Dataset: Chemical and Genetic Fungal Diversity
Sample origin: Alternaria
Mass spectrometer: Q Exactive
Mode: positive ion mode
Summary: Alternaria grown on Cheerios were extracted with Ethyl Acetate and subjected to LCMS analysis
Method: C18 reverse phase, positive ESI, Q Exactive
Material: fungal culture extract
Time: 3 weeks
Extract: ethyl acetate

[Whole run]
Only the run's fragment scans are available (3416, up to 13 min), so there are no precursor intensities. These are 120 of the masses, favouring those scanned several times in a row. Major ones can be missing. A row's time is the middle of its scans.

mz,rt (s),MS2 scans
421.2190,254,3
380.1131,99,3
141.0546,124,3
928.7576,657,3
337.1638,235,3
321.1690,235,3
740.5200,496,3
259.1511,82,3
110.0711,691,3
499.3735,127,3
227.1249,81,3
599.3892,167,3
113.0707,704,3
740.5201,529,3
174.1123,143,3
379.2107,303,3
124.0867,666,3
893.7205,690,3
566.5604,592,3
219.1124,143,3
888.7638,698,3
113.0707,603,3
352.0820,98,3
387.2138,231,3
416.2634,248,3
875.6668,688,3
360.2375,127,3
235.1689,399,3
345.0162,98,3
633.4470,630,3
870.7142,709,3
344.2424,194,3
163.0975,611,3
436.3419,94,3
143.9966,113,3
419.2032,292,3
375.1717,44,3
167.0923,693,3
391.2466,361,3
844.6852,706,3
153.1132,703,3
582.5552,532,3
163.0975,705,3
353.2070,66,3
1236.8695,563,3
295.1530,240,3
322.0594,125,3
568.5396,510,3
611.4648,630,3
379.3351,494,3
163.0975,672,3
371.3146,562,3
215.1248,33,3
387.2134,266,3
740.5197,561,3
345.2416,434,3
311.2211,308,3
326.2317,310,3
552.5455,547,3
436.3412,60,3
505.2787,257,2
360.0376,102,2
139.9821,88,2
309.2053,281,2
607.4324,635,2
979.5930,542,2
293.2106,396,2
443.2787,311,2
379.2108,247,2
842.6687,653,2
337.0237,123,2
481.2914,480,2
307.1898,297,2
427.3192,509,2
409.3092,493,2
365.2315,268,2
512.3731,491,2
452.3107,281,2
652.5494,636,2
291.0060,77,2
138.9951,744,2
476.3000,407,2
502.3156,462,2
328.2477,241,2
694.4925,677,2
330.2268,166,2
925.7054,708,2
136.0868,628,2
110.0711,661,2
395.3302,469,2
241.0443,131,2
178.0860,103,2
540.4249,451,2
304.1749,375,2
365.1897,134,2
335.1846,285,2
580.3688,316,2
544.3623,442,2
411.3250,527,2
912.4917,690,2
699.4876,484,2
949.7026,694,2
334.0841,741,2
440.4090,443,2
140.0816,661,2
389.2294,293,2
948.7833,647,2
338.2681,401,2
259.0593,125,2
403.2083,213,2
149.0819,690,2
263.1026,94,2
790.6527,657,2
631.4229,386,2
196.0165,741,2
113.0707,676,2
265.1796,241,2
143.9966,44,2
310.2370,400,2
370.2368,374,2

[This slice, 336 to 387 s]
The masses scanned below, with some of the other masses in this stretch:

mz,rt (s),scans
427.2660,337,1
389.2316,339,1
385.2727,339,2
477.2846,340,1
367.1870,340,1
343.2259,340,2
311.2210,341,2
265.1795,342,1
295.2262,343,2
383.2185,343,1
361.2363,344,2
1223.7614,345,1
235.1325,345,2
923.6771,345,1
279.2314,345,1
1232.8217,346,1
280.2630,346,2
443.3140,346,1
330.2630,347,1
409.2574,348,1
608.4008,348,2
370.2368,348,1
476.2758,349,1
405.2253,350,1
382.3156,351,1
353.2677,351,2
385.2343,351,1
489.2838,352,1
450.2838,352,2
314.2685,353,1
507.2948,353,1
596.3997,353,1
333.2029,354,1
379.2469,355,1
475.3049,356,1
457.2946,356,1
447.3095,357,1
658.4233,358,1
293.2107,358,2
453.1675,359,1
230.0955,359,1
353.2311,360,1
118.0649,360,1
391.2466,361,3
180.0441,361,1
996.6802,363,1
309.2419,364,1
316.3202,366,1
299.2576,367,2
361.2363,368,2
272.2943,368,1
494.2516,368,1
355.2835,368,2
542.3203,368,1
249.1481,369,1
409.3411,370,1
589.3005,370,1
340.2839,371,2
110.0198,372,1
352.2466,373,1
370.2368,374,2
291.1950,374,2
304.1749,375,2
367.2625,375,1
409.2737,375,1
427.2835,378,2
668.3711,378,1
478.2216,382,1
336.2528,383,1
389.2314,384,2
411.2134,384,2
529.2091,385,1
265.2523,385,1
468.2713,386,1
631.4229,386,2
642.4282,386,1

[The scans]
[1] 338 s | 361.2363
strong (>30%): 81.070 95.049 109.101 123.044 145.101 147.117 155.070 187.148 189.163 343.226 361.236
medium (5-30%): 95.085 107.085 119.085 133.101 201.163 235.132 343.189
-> Fragments: 343.226 C22H31O3+, 187.148 C14H19+, 155.070 C8H11O3+, 123.044 C7H7O2+, 109.101 C8H13+, 95.049 C6H7O+. The ion is C22H33O4+. Likely class: Prenol lipids.

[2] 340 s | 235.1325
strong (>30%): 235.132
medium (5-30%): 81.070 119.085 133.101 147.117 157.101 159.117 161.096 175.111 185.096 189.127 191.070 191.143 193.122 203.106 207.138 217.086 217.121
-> Fragments: 203.106 C13H15O2+, 189.127 C13H17O+, 175.111 C12H15O+, 159.117 C12H15+. The ion is C14H19O3+.

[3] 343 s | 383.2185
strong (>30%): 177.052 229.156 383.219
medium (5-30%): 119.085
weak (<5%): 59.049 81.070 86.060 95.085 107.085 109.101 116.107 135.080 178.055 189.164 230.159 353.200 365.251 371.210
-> Fragment formulas: 229.156 C14H22NaO+, 177.052 C8H10NaO3+. Ion C22H32NaO4+, likely [M+Na]+ of C22H32O4; structure open.

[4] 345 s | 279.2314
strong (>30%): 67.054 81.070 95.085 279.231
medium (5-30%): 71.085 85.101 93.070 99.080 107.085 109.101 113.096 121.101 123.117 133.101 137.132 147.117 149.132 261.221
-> Peaks explained: 113.096 C7H13O+, 109.101 C8H13+, 99.080 C6H11O+, 95.085 C7H11+, 81.070 C6H9+, 67.054 C5H7+. The ion is C18H31O2+.

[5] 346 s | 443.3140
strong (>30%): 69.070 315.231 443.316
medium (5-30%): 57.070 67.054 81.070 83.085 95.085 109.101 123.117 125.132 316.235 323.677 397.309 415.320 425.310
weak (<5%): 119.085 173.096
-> Peaks explained: 315.231 C21H31O2+, 69.070 C5H9+. The ion is C28H43O4+.

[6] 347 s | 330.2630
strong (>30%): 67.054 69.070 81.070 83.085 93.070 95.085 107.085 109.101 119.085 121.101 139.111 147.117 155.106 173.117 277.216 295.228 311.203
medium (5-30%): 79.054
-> Assigned ions: 109.101 C8H13+, 81.070 C6H9+. Ion C18H36NO4+, likely [M+NH4]+ of C18H32O4; structure open.

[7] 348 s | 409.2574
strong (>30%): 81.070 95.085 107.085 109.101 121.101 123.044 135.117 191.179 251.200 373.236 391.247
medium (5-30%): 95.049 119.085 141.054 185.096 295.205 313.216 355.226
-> Fragments: 391.247 C23H35O5+, 123.044 C7H7O2+. The ion is C23H37O6+.

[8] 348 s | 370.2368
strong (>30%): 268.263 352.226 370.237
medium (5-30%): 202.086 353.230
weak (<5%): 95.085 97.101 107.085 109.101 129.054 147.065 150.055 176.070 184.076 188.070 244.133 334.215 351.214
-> Losses from the precursor: H2O to 352.226. Fragments: 352.226 C23H30NO2+, 334.215 C23H28NO+, 202.086 C12H12NO2+, 150.055 C8H8NO2+, 109.101 C8H13+, 97.101 C7H13+. The ion is C23H32NO3+.

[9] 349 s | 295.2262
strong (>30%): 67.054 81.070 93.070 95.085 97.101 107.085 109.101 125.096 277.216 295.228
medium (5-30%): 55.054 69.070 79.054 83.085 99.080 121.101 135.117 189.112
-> Comes out with scan 6, and together they fit one molecule, C18H32O4, as [M+NH4]+ there and [M+H-H2O]+ here. The ion is then C18H31O3+.

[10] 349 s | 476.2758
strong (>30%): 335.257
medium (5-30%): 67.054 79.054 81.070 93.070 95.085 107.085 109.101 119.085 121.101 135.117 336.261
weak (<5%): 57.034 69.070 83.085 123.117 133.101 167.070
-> Peaks explained: 335.257 C21H35O3+, 81.070 C6H9+. Level 3: LPE 18:3 | C23H42NO7P | [M+H]+. The chain is known only by its carbons and double bonds.

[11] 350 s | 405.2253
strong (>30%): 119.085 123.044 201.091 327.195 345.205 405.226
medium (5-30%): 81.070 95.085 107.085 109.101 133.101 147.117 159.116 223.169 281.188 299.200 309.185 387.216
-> Peaks explained: 387.216 C23H31O5+, 345.205 C21H29O4+, 327.195 C21H27O3+, 201.091 C13H13O2+, 123.044 C7H7O2+, 119.085 C9H11+. Ion C23H33O6+, likely [M+H]+ of C23H32O6; structure open. Likely class: Prenol lipids.

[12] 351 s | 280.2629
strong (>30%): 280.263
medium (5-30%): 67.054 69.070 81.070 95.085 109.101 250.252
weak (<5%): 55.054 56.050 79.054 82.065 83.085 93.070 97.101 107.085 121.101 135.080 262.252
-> Assigned ions: 250.252 C17H32N+, 109.101 C8H13+, 95.085 C7H11+, 81.070 C6H9+, 69.070 C5H9+, 67.054 C5H7+. The ion is C18H34NO+.

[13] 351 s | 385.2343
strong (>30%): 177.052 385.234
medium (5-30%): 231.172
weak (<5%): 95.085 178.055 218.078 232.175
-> Ion C22H34NaO4+, likely [M+Na]+ of C22H34O4; structure open.
Structure candidates for C22H34O4 [M+Na]+, most likely first:
- Bicycloalternarene 5, COC1CCC(=O)C(CC2C(C(C)=CCC=C(C)C)CCC2(C)O)=C1O: 0.07
- Tricycloalternarene 11b, COC1CCC2=C(CC3C(C(C)CCCC(C)CO)=CCC3(C)O2)C1=O: 0.05
- Tricycloalternarene 11a, COC1CCC(=O)C2=C1OC1(C)CC=C(C(C)CCCC(C)CO)C1C2: 0.03
- other: 0.85

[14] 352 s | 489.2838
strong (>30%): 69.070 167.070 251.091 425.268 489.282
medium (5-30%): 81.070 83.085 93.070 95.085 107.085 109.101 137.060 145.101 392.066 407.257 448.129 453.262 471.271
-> Assigned ions: 251.091 C13H15O5+, 167.070 C9H11O3+, 69.070 C5H9+. The ion is C28H41O7+.

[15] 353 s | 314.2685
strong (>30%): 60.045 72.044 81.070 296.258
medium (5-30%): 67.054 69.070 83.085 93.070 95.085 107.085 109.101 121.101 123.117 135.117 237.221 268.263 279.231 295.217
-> Peaks explained: 296.258 C18H34NO2+, 81.070 C6H9+, 72.044 C3H6NO+, 60.045 C2H6NO+. The ion is C18H36NO3+.

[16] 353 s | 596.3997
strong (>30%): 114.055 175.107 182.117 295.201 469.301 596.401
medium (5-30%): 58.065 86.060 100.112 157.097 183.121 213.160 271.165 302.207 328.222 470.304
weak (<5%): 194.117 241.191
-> Assigned product ions: 469.301 C23H41N4O6+, 182.117 C10H16NO2+, 175.107 C7H15N2O3+, 114.055 C5H8NO2+. Ion C30H54N5O7+, likely [M+H]+ of C30H53N5O7; structure open. Likely class: Peptidomimetics.

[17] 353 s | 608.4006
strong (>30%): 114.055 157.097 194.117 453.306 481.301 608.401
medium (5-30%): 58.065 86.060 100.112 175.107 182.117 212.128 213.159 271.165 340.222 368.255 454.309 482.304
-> Peaks explained: 481.301 C24H41N4O6+, 453.306 C23H41N4O5+, 194.117 C11H16NO2+, 114.055 C5H8NO2+. The ion is C31H54N5O7+.

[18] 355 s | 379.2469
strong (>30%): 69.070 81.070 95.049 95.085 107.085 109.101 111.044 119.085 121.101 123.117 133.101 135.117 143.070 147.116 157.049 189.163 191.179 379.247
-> Fragment formulas: 191.179 C14H23+, 109.101 C8H13+, 95.049 C6H7O+. The ion is C22H35O5+.

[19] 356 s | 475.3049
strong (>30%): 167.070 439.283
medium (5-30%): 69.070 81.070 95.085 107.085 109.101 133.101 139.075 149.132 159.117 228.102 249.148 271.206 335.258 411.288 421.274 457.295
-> The ion is C28H43O6+.

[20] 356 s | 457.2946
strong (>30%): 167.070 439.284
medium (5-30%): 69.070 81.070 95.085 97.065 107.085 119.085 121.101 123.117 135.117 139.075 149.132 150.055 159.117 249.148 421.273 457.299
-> Peaks explained: 439.284 C28H39O4+, 421.273 C28H37O3+, 167.070 C9H11O3+, 159.117 C12H15+, 139.075 C8H11O2+, 95.085 C7H11+. The ion is C28H41O5+.

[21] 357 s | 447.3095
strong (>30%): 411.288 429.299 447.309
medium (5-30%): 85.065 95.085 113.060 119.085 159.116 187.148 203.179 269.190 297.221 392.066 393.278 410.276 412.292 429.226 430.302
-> Fragment formulas: 429.299 C27H41O4+, 411.288 C27H39O3+, 393.278 C27H37O2+, 269.190 C19H25O+, 113.060 C6H9O2+, 85.065 C5H9O+. The ion is C27H43O5+.

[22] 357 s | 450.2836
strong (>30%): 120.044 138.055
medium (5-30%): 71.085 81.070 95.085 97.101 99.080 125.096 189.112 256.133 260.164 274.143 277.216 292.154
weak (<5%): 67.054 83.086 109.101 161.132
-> Ion C25H40NO6+, likely [M+H]+ of C25H39NO6; structure open.

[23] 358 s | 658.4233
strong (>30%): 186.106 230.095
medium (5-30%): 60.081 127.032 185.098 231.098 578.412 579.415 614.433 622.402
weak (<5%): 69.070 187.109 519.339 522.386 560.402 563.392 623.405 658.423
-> Losses from the precursor: 2 H2O to 622.402. Small ions: 60.081 C3H10N+.

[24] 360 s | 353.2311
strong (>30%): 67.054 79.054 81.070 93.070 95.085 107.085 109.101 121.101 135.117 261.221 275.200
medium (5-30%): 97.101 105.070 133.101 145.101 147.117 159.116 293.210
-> Fragment formulas: 275.200 C18H27O2+, 261.221 C18H29O+, 107.085 C8H11+, 95.085 C7H11+, 93.070 C7H9+, 81.070 C6H9+. Ion C20H33O5+, likely [M+H]+ of C20H32O5; structure open.

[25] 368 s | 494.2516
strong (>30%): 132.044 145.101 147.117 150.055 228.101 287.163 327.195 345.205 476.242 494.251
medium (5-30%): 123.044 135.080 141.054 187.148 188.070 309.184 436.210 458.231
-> Losses from the precursor: H2O to 476.242, 2 H2O to 458.231. Tentative formulas, best first: C29H36NO6+, score 0.72; C27H37NNaO6+, score 0.20. Assuming C29H36NO6+: peaks explained: 476.242 C29H34NO5+, 345.205 C21H29O4+, 327.195 C21H27O3+, 150.055 C8H8NO2+.

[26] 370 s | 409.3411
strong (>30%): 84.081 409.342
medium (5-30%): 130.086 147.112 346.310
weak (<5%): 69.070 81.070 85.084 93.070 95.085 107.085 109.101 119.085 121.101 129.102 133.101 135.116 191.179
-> Peaks explained: 130.086 C6H12NO2+, 84.081 C5H10N+. [M+H]+ of C24H44N2O3. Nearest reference: FA 18:2 amide of lysine; the fit is partial.

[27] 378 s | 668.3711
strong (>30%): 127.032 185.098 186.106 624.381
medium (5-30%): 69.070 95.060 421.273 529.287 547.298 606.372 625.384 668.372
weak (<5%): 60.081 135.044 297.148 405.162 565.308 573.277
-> Losses from the precursor: CO2 to 624.381. Small ions: 95.060 C5H7N2+, 69.070 C5H9+.

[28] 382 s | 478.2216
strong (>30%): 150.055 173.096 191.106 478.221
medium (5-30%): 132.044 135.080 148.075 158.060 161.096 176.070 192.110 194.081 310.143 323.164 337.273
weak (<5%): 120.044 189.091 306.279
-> Fragment formulas: 191.106 C12H15O2+, 176.070 C10H10NO2+, 173.096 C12H13O+, 150.055 C8H8NO2+, 135.080 C9H11O+, 132.044 C8H6NO+. Ion C28H32NO6+, likely [M+H]+ of C28H31NO6; structure open. Likely class: Benzene and substituted derivatives.
Structure candidates for C28H31NO6 [M+H]+, most likely first:
- CC(C)(c1ccc(OCC(O)CNc2ccccc2C(=O)O)cc1)c1ccc(OCC2CO2)cc1 (in silico): 0.22
- other: 0.78

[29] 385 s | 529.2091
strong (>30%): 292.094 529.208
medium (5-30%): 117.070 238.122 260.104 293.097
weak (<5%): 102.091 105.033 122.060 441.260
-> Level 2: Asperphenamate | C32H30N2O4 | [M+Na]+ | O=C(NC(COC(=O)C(Cc1ccccc1)NC(=O)c1ccccc1)Cc1ccccc1)c1ccccc1

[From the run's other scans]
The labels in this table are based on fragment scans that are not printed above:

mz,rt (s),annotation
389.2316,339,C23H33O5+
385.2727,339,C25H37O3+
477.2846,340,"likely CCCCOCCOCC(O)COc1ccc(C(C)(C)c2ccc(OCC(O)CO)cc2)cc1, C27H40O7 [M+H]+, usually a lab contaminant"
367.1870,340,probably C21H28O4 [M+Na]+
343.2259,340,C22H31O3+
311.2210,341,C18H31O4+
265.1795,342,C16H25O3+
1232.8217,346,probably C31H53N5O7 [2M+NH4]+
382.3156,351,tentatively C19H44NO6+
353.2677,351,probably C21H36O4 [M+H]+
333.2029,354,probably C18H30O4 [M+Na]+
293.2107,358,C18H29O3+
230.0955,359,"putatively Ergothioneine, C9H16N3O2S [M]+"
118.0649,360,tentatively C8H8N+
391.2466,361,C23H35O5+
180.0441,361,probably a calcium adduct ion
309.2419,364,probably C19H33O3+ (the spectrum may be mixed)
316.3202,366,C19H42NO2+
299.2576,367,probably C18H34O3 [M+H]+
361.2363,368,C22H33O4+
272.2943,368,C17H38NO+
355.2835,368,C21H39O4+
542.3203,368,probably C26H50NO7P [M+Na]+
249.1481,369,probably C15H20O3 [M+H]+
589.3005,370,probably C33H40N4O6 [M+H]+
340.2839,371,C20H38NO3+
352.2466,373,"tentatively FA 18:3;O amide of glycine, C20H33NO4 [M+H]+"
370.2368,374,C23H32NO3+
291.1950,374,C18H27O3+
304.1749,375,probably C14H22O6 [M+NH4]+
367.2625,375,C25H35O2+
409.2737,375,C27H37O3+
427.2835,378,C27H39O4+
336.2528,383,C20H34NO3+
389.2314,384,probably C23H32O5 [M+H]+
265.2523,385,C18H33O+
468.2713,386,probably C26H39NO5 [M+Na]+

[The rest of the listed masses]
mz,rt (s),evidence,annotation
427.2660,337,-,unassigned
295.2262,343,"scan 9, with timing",probably [M+H-H2O]+ of the molecule that gives 330.2630 (C18H32O4)
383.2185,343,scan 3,probably C22H32O4 [M+Na]+
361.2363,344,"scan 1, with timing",probably [M+H]+ of the molecule that gives 383.2185 (C22H32O4)
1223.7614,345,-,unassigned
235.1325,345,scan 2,C14H19O3+
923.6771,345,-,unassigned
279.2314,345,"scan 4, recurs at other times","C18H31O2+ (perhaps background, or a peak's tail)"
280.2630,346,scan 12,C18H34NO+
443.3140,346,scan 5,C28H43O4+
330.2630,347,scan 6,probably C18H32O4 [M+NH4]+
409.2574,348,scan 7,C23H37O6+
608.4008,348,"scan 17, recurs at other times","C31H54N5O7+ (perhaps background, or a peak's tail)"
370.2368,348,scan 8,C23H32NO3+
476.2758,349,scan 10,"LPE 18:3, C23H42NO7P [M+H]+"
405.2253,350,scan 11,probably C23H32O6 [M+H]+
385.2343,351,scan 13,probably C22H34O4 [M+Na]+
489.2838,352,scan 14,C28H41O7+
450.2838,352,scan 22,probably C25H39NO6 [M+H]+
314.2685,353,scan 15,C18H36NO3+
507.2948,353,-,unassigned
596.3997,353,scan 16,probably C30H53N5O7 [M+H]+
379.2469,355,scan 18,C22H35O5+
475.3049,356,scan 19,C28H43O6+
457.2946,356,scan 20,C28H41O5+
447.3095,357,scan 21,C27H43O5+
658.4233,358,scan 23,unassigned
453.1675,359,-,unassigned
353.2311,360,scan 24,probably C20H32O5 [M+H]+
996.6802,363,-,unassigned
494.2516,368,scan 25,unassigned
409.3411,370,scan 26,"tentatively FA 18:2 amide of lysine or an isomer, C24H44N2O3 [M+H]+"
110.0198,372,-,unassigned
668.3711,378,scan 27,unassigned
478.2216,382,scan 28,probably C28H31NO6 [M+H]+
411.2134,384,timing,probably [M+Na]+ of the molecule that gives 389.2314 (C23H32O5)
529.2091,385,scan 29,"putatively Asperphenamate, C32H30N2O4 [M+Na]+"
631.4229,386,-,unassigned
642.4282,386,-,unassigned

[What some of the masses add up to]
- At 343 s, 2 masses probably come from one molecule, C22H32O4: 383.2185 [M+Na]+ and 361.2363 [M+H]+.
- At 347 s, 2 masses probably come from one molecule, C18H32O4: 330.2630 [M+NH4]+ and 295.2262 [M+H-H2O]+.
- At 384 s, 2 masses probably come from one molecule, C23H32O5: 389.2314 [M+H]+ and 411.2134 [M+Na]+.